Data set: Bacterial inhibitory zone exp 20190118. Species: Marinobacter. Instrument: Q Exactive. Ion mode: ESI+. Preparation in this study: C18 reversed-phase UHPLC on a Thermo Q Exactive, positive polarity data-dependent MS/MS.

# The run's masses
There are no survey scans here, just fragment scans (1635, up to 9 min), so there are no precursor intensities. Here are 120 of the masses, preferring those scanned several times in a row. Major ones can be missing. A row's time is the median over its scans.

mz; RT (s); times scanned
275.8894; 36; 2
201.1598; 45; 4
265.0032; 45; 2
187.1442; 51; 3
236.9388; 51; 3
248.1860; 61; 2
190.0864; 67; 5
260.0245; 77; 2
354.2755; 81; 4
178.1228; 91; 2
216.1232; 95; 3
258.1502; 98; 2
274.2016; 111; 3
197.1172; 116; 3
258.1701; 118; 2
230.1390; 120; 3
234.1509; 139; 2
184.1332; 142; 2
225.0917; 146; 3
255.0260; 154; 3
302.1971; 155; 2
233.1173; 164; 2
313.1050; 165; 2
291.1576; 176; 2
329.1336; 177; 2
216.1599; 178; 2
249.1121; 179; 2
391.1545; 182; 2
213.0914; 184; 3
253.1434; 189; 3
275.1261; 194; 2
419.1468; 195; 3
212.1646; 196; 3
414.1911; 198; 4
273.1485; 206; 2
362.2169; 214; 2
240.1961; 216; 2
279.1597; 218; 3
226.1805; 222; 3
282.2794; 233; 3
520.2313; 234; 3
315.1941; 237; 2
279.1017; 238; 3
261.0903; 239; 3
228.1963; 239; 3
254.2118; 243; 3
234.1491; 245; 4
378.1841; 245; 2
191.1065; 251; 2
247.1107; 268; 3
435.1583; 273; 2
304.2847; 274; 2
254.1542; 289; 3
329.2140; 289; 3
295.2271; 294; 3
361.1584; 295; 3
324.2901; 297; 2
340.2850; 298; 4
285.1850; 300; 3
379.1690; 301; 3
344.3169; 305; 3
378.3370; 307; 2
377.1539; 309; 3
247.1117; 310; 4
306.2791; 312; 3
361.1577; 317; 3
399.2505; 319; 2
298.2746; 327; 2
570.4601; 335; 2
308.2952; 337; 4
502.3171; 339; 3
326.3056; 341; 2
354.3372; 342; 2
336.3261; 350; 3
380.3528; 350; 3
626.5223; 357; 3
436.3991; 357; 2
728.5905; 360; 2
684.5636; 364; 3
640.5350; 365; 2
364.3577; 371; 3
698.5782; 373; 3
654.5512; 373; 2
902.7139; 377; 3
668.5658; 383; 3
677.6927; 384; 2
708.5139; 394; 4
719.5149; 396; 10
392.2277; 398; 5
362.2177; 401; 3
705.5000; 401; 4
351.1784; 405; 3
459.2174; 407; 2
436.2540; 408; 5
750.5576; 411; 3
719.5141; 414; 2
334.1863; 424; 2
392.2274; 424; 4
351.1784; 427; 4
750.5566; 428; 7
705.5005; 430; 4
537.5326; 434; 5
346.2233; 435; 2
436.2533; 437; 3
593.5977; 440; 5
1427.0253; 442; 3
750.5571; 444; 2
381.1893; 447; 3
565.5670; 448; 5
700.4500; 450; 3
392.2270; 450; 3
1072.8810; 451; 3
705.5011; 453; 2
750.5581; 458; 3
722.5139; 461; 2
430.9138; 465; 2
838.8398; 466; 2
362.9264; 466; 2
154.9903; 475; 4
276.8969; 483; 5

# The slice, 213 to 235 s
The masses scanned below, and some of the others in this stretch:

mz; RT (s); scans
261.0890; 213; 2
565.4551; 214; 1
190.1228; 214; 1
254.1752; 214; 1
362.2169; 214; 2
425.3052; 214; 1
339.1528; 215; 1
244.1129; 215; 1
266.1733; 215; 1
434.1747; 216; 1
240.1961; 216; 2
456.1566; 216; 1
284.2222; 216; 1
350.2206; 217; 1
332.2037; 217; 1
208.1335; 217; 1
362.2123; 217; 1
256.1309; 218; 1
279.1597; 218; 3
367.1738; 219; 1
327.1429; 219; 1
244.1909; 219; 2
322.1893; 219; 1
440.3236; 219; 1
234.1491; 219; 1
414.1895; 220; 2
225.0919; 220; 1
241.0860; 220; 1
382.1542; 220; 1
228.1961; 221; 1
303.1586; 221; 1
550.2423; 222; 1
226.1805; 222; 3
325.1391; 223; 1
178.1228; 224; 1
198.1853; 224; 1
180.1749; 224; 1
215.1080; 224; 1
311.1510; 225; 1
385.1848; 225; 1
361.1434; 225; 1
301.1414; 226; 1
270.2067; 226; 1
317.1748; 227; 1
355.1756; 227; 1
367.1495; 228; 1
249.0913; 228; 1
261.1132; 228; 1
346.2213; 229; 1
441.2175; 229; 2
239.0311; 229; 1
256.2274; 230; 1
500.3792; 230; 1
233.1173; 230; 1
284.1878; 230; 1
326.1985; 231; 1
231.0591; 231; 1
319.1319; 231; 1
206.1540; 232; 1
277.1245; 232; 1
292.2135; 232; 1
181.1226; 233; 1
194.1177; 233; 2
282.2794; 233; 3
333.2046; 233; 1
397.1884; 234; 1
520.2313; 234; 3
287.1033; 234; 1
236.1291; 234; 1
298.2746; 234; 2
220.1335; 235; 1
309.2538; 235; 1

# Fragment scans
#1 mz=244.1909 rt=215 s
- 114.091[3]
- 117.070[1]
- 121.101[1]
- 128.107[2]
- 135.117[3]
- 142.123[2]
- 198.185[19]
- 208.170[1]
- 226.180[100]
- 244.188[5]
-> [M+H]+ of C13H25NO3; best candidate, uncertain: 5-(dibutylamino)-5-oxopentanoic acid, CCCCN(CCCC)C(=O)CCCC(=O)O. Estimated probability 0.51. Likely class: Fatty Acyls.
Chance of each structure for C13H25NO3 [M+H]+: 5-(dibutylamino)-5-oxopentanoic acid, CCCCN(CCCC)C(=O)CCCC(=O)O, p=0.51; 5-[bis(2-methylpropyl)amino]-5-oxopentanoic acid, CC(C)CN(CC(C)C)C(=O)CCCC(=O)O, p=0.05; other, p=0.44
Peak formulas, by exact mass: 198.185 = C12H24NO+ (loss of CH2O2); 226.180 = C13H24NO2+ (loss of H2O); 244.188 = precursor

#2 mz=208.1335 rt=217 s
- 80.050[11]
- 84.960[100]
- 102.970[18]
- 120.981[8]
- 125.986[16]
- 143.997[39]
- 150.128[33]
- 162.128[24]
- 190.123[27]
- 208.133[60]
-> The ion is C12H18NO2+. This scan alone may not settle the call. Much of the strong signal is not assigned to this ion.

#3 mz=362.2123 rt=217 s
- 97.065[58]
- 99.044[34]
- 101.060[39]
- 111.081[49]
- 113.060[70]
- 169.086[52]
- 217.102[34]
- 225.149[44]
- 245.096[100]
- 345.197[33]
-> Low-mass fragments fit 113.060 C6H9O2+, 111.081 C7H11O+, 101.060 C5H9O2+. Ranked ion formulas (unconfirmed): C24H28NO2+ 0.34.

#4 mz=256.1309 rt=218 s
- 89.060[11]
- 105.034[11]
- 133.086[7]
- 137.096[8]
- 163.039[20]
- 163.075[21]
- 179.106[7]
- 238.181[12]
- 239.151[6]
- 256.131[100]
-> C14H19NNaO2+; most likely C14H19NO2 as [M+Na]+. No structure assigned. Another ion of the same compound would help confirm this. Estimated probability 0.87.
Peak formulas, by exact mass: 105.034 = C7H5O+ (loss of C7H14NNaO); 137.096 = C9H13O+ (loss of C5H6NNaO); 163.075 = C10H11O2+ (loss of C4H8NNa); 179.106 = C11H15O2+ (loss of C3H4NNa); 256.131 = precursor

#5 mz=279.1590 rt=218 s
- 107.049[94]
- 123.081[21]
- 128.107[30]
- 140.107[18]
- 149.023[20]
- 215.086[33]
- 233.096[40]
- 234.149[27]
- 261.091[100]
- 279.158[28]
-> No annotation.

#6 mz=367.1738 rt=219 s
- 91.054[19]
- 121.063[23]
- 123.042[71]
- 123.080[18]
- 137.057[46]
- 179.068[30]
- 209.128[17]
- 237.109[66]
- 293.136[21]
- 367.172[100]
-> C17H28NaO7+; most likely C17H28O7 as [M+Na]+. No structure assigned. This scan alone may not settle the call. Estimated probability 0.77.
Peak formulas, by exact mass: 91.054 = C7H7+; 121.063 = C6H10NaO+; 123.042 = C5H8NaO2+; 123.080 = C8H11O+; 137.057 = C6H10NaO2+; 179.068 = C8H12NaO3+ (loss of C9H16O4); 237.109 = C11H18NaO4+ (loss of C6H10O3); 293.136 = C14H22NaO5+ (loss of C3H6O2); 367.172 = precursor

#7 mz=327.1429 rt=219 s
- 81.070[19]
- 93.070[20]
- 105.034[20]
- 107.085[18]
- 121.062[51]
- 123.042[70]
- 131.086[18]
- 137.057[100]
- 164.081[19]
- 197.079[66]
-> C14H24NaO7+; most likely C14H24O7 as [M+Na]+. No structure assigned. This scan alone may not settle the call. Estimated probability 0.81.
Peak formulas, by exact mass: 81.070 = C6H9+; 93.070 = C7H9+; 105.034 = C7H5O+; 107.085 = C8H11+; 121.062 = C6H10NaO+; 123.042 = C5H8NaO2+; 131.086 = C10H11+; 137.057 = C6H10NaO2+ (loss of C8H14O5); 197.079 = C8H14NaO4+ (loss of C6H10O3)

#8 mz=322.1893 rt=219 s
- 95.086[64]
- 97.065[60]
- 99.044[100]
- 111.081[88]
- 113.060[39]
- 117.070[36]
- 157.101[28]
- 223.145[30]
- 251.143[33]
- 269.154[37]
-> Low-mass fragments fit 157.101 C12H13+, 117.070 C9H9+, 95.086 C7H11+.

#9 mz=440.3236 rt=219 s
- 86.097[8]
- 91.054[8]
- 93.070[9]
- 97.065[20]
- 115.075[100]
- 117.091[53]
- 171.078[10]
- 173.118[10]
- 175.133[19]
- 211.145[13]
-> C21H46NO8+; most likely C21H42O8 as [M+NH4]+. No structure assigned. Estimated probability 0.93. Likely class: Organooxygen compounds.
Chance of each structure for C21H42O8 [M+NH4]+: CC(O)COC(C)COC(C)COC(C)COC(C)COC(C)COCC1CO1 (in silico), p=0.13; other, p=0.87
Peak formulas, by exact mass: 91.054 = C7H7+; 93.070 = C7H9+; 97.065 = C6H9O+; 115.075 = C6H11O2+; 117.091 = C6H13O2+; 173.118 = C9H17O3+; 175.133 = C9H19O3+

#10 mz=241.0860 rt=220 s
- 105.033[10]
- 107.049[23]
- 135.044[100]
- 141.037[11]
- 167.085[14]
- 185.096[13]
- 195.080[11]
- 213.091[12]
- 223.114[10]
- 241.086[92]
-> Best ion formula, uncertain: C15H13O3+. Estimated probability 0.82.
Peak formulas, by exact mass: 105.033 = C7H5O+ (loss of C8H8O2); 107.049 = C7H7O+ (loss of C8H6O2); 135.044 = C8H7O2+ (loss of C7H6O); 167.085 = C13H11+ (loss of C2H2O3); 185.096 = C13H13O+ (loss of C2O2); 195.080 = C14H11O+ (loss of CH2O2); 213.091 = C14H13O2+ (loss of CO); 241.086 = precursor

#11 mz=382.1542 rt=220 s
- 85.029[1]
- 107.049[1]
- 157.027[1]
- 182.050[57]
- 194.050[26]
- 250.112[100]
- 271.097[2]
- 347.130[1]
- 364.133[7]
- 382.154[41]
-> [M+H]+ of C16H23N5O4S, probably CSc1nc(NCC=C(C)C)c2ncn(C3OC(CO)C(O)C3O)c2n1. Estimated probability 0.77. Likely class: Purine nucleosides.
Chance of each structure for C16H23N5O4S [M+H]+: CSc1nc(NCC=C(C)C)c2ncn(C3OC(CO)C(O)C3O)c2n1, p=0.77; other, p=0.23
Peak formulas, by exact mass: 182.050 = C6H8N5S+; 194.050 = C7H8N5S+ (loss of C9H16O4); 250.112 = C11H16N5S+ (*n1cnc2c(NCC=C(C)C)nc(SC)nc21); 382.154 = precursor

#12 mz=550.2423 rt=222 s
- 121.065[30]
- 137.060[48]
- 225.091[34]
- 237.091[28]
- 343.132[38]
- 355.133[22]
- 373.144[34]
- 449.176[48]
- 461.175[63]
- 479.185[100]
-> Tentatively OCc1cc(Cc2cc(Cc3cc(CO)c(O)c(Cc4cccc(CO)c4O)c3)cc(CO)c2O)ccc1O or a related isomer (C31H32O8, [M+NH4]+). Estimated probability 0.51.
Peak formulas, by exact mass: 121.065 = C8H9O+; 137.060 = C8H9O2+; 225.091 = C15H13O2+; 237.091 = C16H13O2+; 343.132 = C23H19O3+; 355.133 = C24H19O3+ (loss of C7H17NO5); 373.144 = C24H21O4+ (loss of C7H15NO4); 449.176 = C30H25O4+; 461.175 = C31H25O4+; 479.185 = C31H27O5+

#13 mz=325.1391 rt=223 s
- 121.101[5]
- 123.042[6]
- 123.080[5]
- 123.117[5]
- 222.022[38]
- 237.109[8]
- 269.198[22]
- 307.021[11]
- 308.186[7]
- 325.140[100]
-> Best ion formula, uncertain: C18H22NaO4+. Another ion of the same compound would help confirm this.

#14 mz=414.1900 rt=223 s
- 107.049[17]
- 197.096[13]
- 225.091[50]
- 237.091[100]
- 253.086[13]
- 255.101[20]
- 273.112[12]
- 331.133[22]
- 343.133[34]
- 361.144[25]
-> Tentatively OCc1cc(CO)c(O)c(Cc2cc(Cc3cccc(CO)c3O)ccc2O)c1 or a related isomer (C23H24O6, [M+NH4]+). Estimated probability 0.51. Likely class: Benzene and substituted derivatives.
Peak formulas, by exact mass: 107.049 = C7H7O+; 197.096 = C14H13O+; 225.091 = C15H13O2+ (loss of C8H15NO4); 237.091 = C16H13O2+ (loss of C7H15NO4); 253.086 = C16H13O3+ (loss of C7H15NO3); 255.101 = C16H15O3+ (loss of C7H13NO3); 273.112 = C16H17O4+ (loss of C7H11NO2); 331.133 = C22H19O3+; 343.133 = C23H19O3+; 361.144 = C23H21O4+ (loss of 2 H2O + NH3)

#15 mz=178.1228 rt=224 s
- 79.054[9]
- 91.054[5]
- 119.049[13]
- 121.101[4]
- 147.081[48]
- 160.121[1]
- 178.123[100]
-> The ion is C11H16NO+. Estimated probability 1.00.
Peak formulas, by exact mass: 79.054 = C6H7+ (loss of C5H9NO); 91.054 = C7H7+ (loss of C4H9NO); 119.049 = C8H7O+ (loss of C3H9N); 121.101 = C9H13+ (loss of C2H3NO); 147.081 = C10H11O+ (loss of CH5N); 178.123 = precursor

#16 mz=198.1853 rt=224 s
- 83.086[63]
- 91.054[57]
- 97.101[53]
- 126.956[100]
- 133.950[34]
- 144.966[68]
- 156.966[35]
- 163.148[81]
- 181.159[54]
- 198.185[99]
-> The ion is C12H24NO+. This scan alone may not settle the call. Estimated probability 0.98.
Peak formulas, by exact mass: 83.086 = C6H11+ (loss of C6H13NO); 91.054 = C7H7+; 97.101 = C7H13+ (loss of C5H11NO); 163.148 = C12H19+ (loss of H2O + NH3); 181.159 = C12H21O+ (loss of NH3); 198.185 = precursor

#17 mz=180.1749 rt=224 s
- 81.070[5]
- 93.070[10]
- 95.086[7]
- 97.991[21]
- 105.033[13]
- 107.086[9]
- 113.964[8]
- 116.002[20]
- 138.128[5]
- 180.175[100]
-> The ion is C12H22N+. May be an in-source fragment.

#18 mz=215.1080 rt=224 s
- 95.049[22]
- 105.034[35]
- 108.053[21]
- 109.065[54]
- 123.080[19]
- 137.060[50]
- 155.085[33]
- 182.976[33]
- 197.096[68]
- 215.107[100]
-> C14H15O2+; most likely C14H14O2 as [M+H]+. No structure assigned. Estimated probability 0.82.
Peak formulas, by exact mass: 95.049 = C6H7O+ (loss of C8H8O); 105.034 = C7H5O+ (loss of C7H10O); 109.065 = C7H9O+ (loss of C7H6O); 123.080 = C8H11O+ (loss of C6H4O); 137.060 = C8H9O2+ (loss of C6H6); 155.085 = C12H11+ (loss of C2H4O2); 197.096 = C14H13O+ (loss of H2O); 215.107 = precursor

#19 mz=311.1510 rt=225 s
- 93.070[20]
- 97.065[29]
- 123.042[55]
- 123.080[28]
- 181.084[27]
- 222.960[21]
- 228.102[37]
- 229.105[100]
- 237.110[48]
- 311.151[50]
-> Low-mass fragments fit 93.070 C7H9+.

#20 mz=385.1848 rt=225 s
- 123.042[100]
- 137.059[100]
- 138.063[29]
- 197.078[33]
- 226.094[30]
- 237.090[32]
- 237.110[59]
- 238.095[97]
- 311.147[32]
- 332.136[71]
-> Best ion formula, uncertain: C18H26N4NaO4+. Estimated probability 0.85.
Peak formulas, by exact mass: 123.042 = C5H8NaO2+; 197.078 = C8H14NaO4+ (loss of C10H12N4); 226.094 = C11H13N3NaO+ (loss of C7H13NO3); 237.090 = C16H13O2+; 238.095 = C12H13N3NaO+ (loss of C6H13NO3); 311.147 = C15H20N4NaO2+ (loss of C3H6O2)

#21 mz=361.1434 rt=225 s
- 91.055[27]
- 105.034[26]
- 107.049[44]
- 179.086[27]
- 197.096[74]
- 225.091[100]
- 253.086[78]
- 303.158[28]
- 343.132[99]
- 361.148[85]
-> The ion is C23H21O4+. May be an in-source fragment. Estimated probability 0.99.
Peak formulas, by exact mass: 91.055 = C7H7+; 105.034 = C7H5O+; 107.049 = C7H7O+; 179.086 = C14H11+ (loss of C9H10O4); 197.096 = C14H13O+ (loss of C9H8O3); 225.091 = C15H13O2+ (loss of C8H8O2); 253.086 = C16H13O3+ (loss of C7H8O); 343.132 = C23H19O3+ (loss of H2O)

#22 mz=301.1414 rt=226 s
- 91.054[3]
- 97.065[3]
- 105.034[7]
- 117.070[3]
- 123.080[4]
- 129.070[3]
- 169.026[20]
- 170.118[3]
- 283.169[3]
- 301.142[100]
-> C16H22NaO4+; most likely C16H22O4 as [M+Na]+. No structure assigned. Estimated probability 0.82.
Peak formulas, by exact mass: 91.054 = C7H7+; 97.065 = C6H9O+; 105.034 = C7H5O+ (loss of C9H17NaO3); 117.070 = C9H9+ (loss of C7H13NaO4); 123.080 = C8H11O+ (loss of C8H11NaO3); 129.070 = C10H9+ (loss of C6H13NaO4); 169.026 = C9H6NaO2+ (loss of C7H16O2); 301.142 = precursor

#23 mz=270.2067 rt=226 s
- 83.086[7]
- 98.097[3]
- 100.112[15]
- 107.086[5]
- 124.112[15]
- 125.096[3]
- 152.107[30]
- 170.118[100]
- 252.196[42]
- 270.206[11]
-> C15H28NO3+; most likely C15H27NO3 as [M+H]+. No structure assigned. Estimated probability 0.98.
Peak formulas, by exact mass: 83.086 = C6H11+ (loss of C9H17NO3); 100.112 = C6H14N+ (loss of C9H14O3); 107.086 = C8H11+ (loss of C7H17NO3); 124.112 = C8H14N+ (loss of C7H14O3); 152.107 = C9H14NO+ (loss of C6H14O2); 170.118 = C9H16NO2+ (loss of C6H12O); 252.196 = C15H26NO2+ (loss of H2O); 270.206 = precursor

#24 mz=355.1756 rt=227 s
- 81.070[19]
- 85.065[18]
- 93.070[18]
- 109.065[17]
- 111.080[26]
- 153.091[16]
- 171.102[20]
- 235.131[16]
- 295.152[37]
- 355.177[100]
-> Best ion formula, uncertain: C18H27O7+. Estimated probability 0.56.
Peak formulas, by exact mass: 81.070 = C6H9+; 85.065 = C5H9O+; 93.070 = C7H9+; 109.065 = C7H9O+; 111.080 = C7H11O+; 153.091 = C9H13O2+; 171.102 = C9H15O3+ (loss of C9H12O4); 355.177 = precursor

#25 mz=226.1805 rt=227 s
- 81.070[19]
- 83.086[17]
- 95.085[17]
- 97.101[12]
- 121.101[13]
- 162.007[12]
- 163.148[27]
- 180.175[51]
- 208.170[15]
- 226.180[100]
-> This mass peaks at the same time as that of scan 1, and the two masses fit one molecule, C13H25NO3, as [M+H]+ there and [M+H-H2O]+ here. The ion is then C13H24NO2+.
Chance of each structure: 13-amino-13-oxotridecanoic acid, NC(=O)CCCCCCCCCCCC(=O)O as [M+H-H2O]+ (in silico), p=0.09; azacyclotetradecane-2,14-dione, O=C1CCCCCCCCCCCC(=O)N1 as [M+H]+, p=0.03; 12-(methylamino)-12-oxododecanoic acid, CNC(=O)CCCCCCCCCCC(=O)O as [M+H-H2O]+, p=0.03; other, p=0.85
Peak formulas, by exact mass: 81.070 = C6H9+ (loss of C7H15NO2); 83.086 = C6H11+ (loss of C7H13NO2); 95.085 = C7H11+ (loss of C6H13NO2); 97.101 = C7H13+ (loss of C6H11NO2); 121.101 = C9H13+ (loss of C4H11NO2); 163.148 = C12H19+ (loss of CH5NO2); 180.175 = C12H22N+ (loss of CH2O2); 208.170 = C13H22NO+ (loss of H2O); 226.180 = precursor

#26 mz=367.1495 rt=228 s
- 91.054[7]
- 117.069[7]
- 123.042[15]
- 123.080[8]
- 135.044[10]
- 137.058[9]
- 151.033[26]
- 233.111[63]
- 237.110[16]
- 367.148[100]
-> Best ion formula, uncertain: C17H23N2O7+. This spectrum alone may not be enough to confirm it.

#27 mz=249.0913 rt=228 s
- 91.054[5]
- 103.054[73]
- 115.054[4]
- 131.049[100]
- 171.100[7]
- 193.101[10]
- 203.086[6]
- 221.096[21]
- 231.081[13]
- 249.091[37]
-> The ion is C17H13O2+. Estimated probability 1.00.
Peak formulas, by exact mass: 91.054 = C7H7+ (loss of C10H6O2); 103.054 = C8H7+ (loss of C9H6O2); 115.054 = C9H7+ (loss of C8H6O2); 131.049 = C9H7O+ (loss of C8H6O); 193.101 = C15H13+ (loss of C2O2); 203.086 = C16H11+ (loss of CH2O2); 221.096 = C16H13O+ (loss of CO); 231.081 = C17H11O+ (loss of H2O); 249.091 = precursor

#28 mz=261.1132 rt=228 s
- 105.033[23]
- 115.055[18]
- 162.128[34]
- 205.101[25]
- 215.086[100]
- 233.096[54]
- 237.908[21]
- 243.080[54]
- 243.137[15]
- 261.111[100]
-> Precursor loses C6H10O4 to 115.055. Low-mass fragments fit 115.055 C9H7+.

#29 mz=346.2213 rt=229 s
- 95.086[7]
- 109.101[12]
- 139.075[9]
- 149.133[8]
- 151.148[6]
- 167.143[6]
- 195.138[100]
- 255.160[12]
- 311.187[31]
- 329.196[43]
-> Best ion formula, uncertain: C17H32NO6+. Another ion of the same compound would help confirm this. Estimated probability 0.62.
Peak formulas, by exact mass: 95.086 = C7H11+; 109.101 = C8H13+; 139.075 = C8H11O2+; 149.133 = C11H17+ (loss of C6H15NO6); 151.148 = C11H19+ (loss of C6H13NO6); 167.143 = C11H19O+ (loss of C6H13NO5); 195.138 = C12H19O2+ (loss of C5H13NO4); 255.160 = C14H23O4+ (loss of C3H9NO2); 329.196 = C17H29O6+ (loss of NH3)

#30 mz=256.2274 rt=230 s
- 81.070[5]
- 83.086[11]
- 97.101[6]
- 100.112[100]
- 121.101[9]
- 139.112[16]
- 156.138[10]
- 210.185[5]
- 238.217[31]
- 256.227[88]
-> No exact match. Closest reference: 3-hydroxynonanoyl amylamine, CCCCCCC(O)CC(=O)NCCCCC ([M+H]+ 244.2271), shifted by +12.0000 (+C). Formula C15H29NO2, [M+H]+. The link is tentative.
Peak formulas, by exact mass: 81.070 = C6H9+ (loss of C9H21NO2); 83.086 = C6H11+ (loss of C9H19NO2); 97.101 = C7H13+ (loss of C8H17NO2); 100.112 = C6H14N+ (loss of C9H16O2); 121.101 = C9H13+; 139.112 = C9H15O+ (loss of C6H15NO); 156.138 = C9H18NO+ (loss of C6H12O); 238.217 = C15H28NO+ (loss of H2O); 256.227 = precursor

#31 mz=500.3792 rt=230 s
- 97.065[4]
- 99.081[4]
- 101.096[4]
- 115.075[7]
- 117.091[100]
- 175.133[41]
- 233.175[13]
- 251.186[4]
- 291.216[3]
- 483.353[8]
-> [M+NH4]+ of C24H50O9, probably PPG (8), CC(O)COC(C)COC(C)COC(C)COC(C)COC(C)COC(C)COC(C)CO. Estimated probability 0.77. Likely class: Organooxygen compounds.
Chance of each structure for C24H50O9 [M+NH4]+: PPG (8), CC(O)COC(C)COC(C)COC(C)COC(C)COC(C)COC(C)COC(C)CO, p=0.77; OCCCOCCCOCCCOCCCOCCCOCCCOCCCOCCCO, p=0.05; CC(O)COC(C)COC(C)COC(C)COCC(C)OCC(C)OCC(C)OCC(C)O, p=0.04; other, p=0.14
Peak formulas, by exact mass: 99.081 = C6H11O+; 115.075 = C6H11O2+; 117.091 = C6H13O2+; 175.133 = C9H19O3+; 233.175 = C12H25O4+; 251.186 = C12H27O5+; 483.353 = C24H51O9+ (loss of NH3)

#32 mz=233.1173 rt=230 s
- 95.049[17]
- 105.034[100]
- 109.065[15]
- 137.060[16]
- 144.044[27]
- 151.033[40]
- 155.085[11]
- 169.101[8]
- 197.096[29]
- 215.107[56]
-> Precursor loses H2O to 215.107, 2 H2O to 197.096. Low-mass fragments fit 169.101 C13H13+, 155.085 C12H11+.

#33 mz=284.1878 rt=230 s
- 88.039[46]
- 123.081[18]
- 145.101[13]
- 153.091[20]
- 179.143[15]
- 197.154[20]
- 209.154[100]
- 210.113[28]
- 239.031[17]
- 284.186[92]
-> Best ion formula, uncertain: C15H26NO4+. Estimated probability 0.82.
Peak formulas, by exact mass: 88.039 = C3H6NO2+ (loss of C12H20O2); 123.081 = C8H11O+ (loss of C7H15NO3); 145.101 = C11H13+; 153.091 = C9H13O2+ (loss of C6H13NO2); 179.143 = C12H19O+ (loss of C3H7NO3); 197.154 = C12H21O2+ (loss of C3H5NO2); 209.154 = C13H21O2+ (loss of C2H5NO2); 210.113 = C11H16NO3+ (loss of C4H10O); 284.186 = precursor

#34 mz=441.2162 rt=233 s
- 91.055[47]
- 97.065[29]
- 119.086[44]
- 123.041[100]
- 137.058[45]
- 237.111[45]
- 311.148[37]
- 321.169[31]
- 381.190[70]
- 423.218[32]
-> Low-mass fragments fit 119.086 C9H11+, 97.065 C6H9O+, 91.055 C7H7+. Commonly read as 91.055 (benzyl or tropylium), though other structures fit.

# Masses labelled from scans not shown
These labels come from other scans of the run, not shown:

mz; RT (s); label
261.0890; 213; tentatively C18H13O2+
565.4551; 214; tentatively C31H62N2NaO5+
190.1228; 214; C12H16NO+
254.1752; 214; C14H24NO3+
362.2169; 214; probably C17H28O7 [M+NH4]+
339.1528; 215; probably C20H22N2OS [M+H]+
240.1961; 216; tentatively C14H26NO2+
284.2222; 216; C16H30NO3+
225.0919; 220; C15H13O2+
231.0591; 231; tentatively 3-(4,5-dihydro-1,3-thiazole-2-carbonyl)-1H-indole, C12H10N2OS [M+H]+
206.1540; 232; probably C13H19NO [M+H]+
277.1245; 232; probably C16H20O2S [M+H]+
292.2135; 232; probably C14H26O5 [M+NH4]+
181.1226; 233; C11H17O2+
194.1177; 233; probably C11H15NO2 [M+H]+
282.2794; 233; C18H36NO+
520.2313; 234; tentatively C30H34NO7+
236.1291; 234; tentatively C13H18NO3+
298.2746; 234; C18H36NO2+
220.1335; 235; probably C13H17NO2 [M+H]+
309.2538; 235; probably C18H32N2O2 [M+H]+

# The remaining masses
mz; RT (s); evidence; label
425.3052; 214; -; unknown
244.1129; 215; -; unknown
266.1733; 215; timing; probably [M+Na]+ of the molecule that gives 244.1909 (tentatively 5-(dibutylamino)-5-oxopentanoic acid)
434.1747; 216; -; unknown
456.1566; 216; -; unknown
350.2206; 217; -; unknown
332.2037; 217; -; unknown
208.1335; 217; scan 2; probably C12H18NO2+ (the spectrum may be mixed)
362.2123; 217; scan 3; unknown
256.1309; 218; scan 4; probably C14H19NO2 [M+Na]+
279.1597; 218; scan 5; unknown
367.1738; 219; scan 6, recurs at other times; probably C17H28O7 [M+Na]+ (perhaps background, or a peak's tail)
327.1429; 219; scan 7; probably C14H24O7 [M+Na]+
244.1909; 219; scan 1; tentatively 5-(dibutylamino)-5-oxopentanoic acid, C13H25NO3 [M+H]+
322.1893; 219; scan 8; unknown
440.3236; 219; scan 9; probably C21H42O8 [M+NH4]+
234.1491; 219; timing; probably [M+H]+ of the molecule that gives 256.1309 (C14H19NO2)
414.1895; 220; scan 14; tentatively OCc1cc(CO)c(O)c(Cc2cc(Cc3cccc(CO)c3O)ccc2O)c1 or an isomer, C23H24O6 [M+NH4]+
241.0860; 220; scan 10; tentatively C15H13O3+
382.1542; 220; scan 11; likely CSc1nc(NCC=C(C)C)c2ncn(C3OC(CO)C(O)C3O)c2n1, C16H23N5O4S [M+H]+
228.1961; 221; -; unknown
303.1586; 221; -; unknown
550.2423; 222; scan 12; tentatively OCc1cc(Cc2cc(Cc3cc(CO)c(O)c(Cc4cccc(CO)c4O)c3)cc(CO)c2O)ccc1O or an isomer, C31H32O8 [M+NH4]+
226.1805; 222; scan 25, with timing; probably [M+H-H2O]+ of the molecule that gives 244.1909 (tentatively 5-(dibutylamino)-5-oxopentanoic acid)
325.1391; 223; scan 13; tentatively C18H22NaO4+
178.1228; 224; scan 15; C11H16NO+
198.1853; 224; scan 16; probably C12H24NO+
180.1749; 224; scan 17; probably C12H22N+
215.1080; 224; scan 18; probably C14H14O2 [M+H]+
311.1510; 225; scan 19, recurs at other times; unknown (perhaps background, or a peak's tail)
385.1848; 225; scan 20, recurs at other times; tentatively C18H26N4NaO4+ (perhaps background, or a peak's tail)
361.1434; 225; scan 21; C23H21O4+
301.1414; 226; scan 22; probably C16H22O4 [M+Na]+
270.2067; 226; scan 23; probably C15H27NO3 [M+H]+
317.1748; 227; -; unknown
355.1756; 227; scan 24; tentatively C18H27O7+
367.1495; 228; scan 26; tentatively C17H23N2O7+
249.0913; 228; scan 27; C17H13O2+
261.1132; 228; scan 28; unknown
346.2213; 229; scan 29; tentatively C17H32NO6+
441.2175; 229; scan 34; unknown
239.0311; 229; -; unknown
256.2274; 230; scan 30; probably C15H29NO2 [M+H]+
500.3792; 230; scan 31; likely PPG (8), C24H50O9 [M+NH4]+, usually a lab contaminant
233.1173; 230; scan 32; unknown
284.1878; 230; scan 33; tentatively C15H26NO4+
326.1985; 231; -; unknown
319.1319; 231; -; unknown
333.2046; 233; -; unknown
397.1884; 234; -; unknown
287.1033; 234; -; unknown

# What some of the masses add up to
- At 218 s, 2 masses probably come from one molecule, C14H19NO2: 256.1309 [M+Na]+ and 234.1491 [M+H]+.
- At 219 s, 3 masses probably come from one molecule, tentatively 5-(dibutylamino)-5-oxopentanoic acid (C13H25NO3): 244.1909 [M+H]+, 266.1733 [M+Na]+ and 226.1805 [M+H-H2O]+.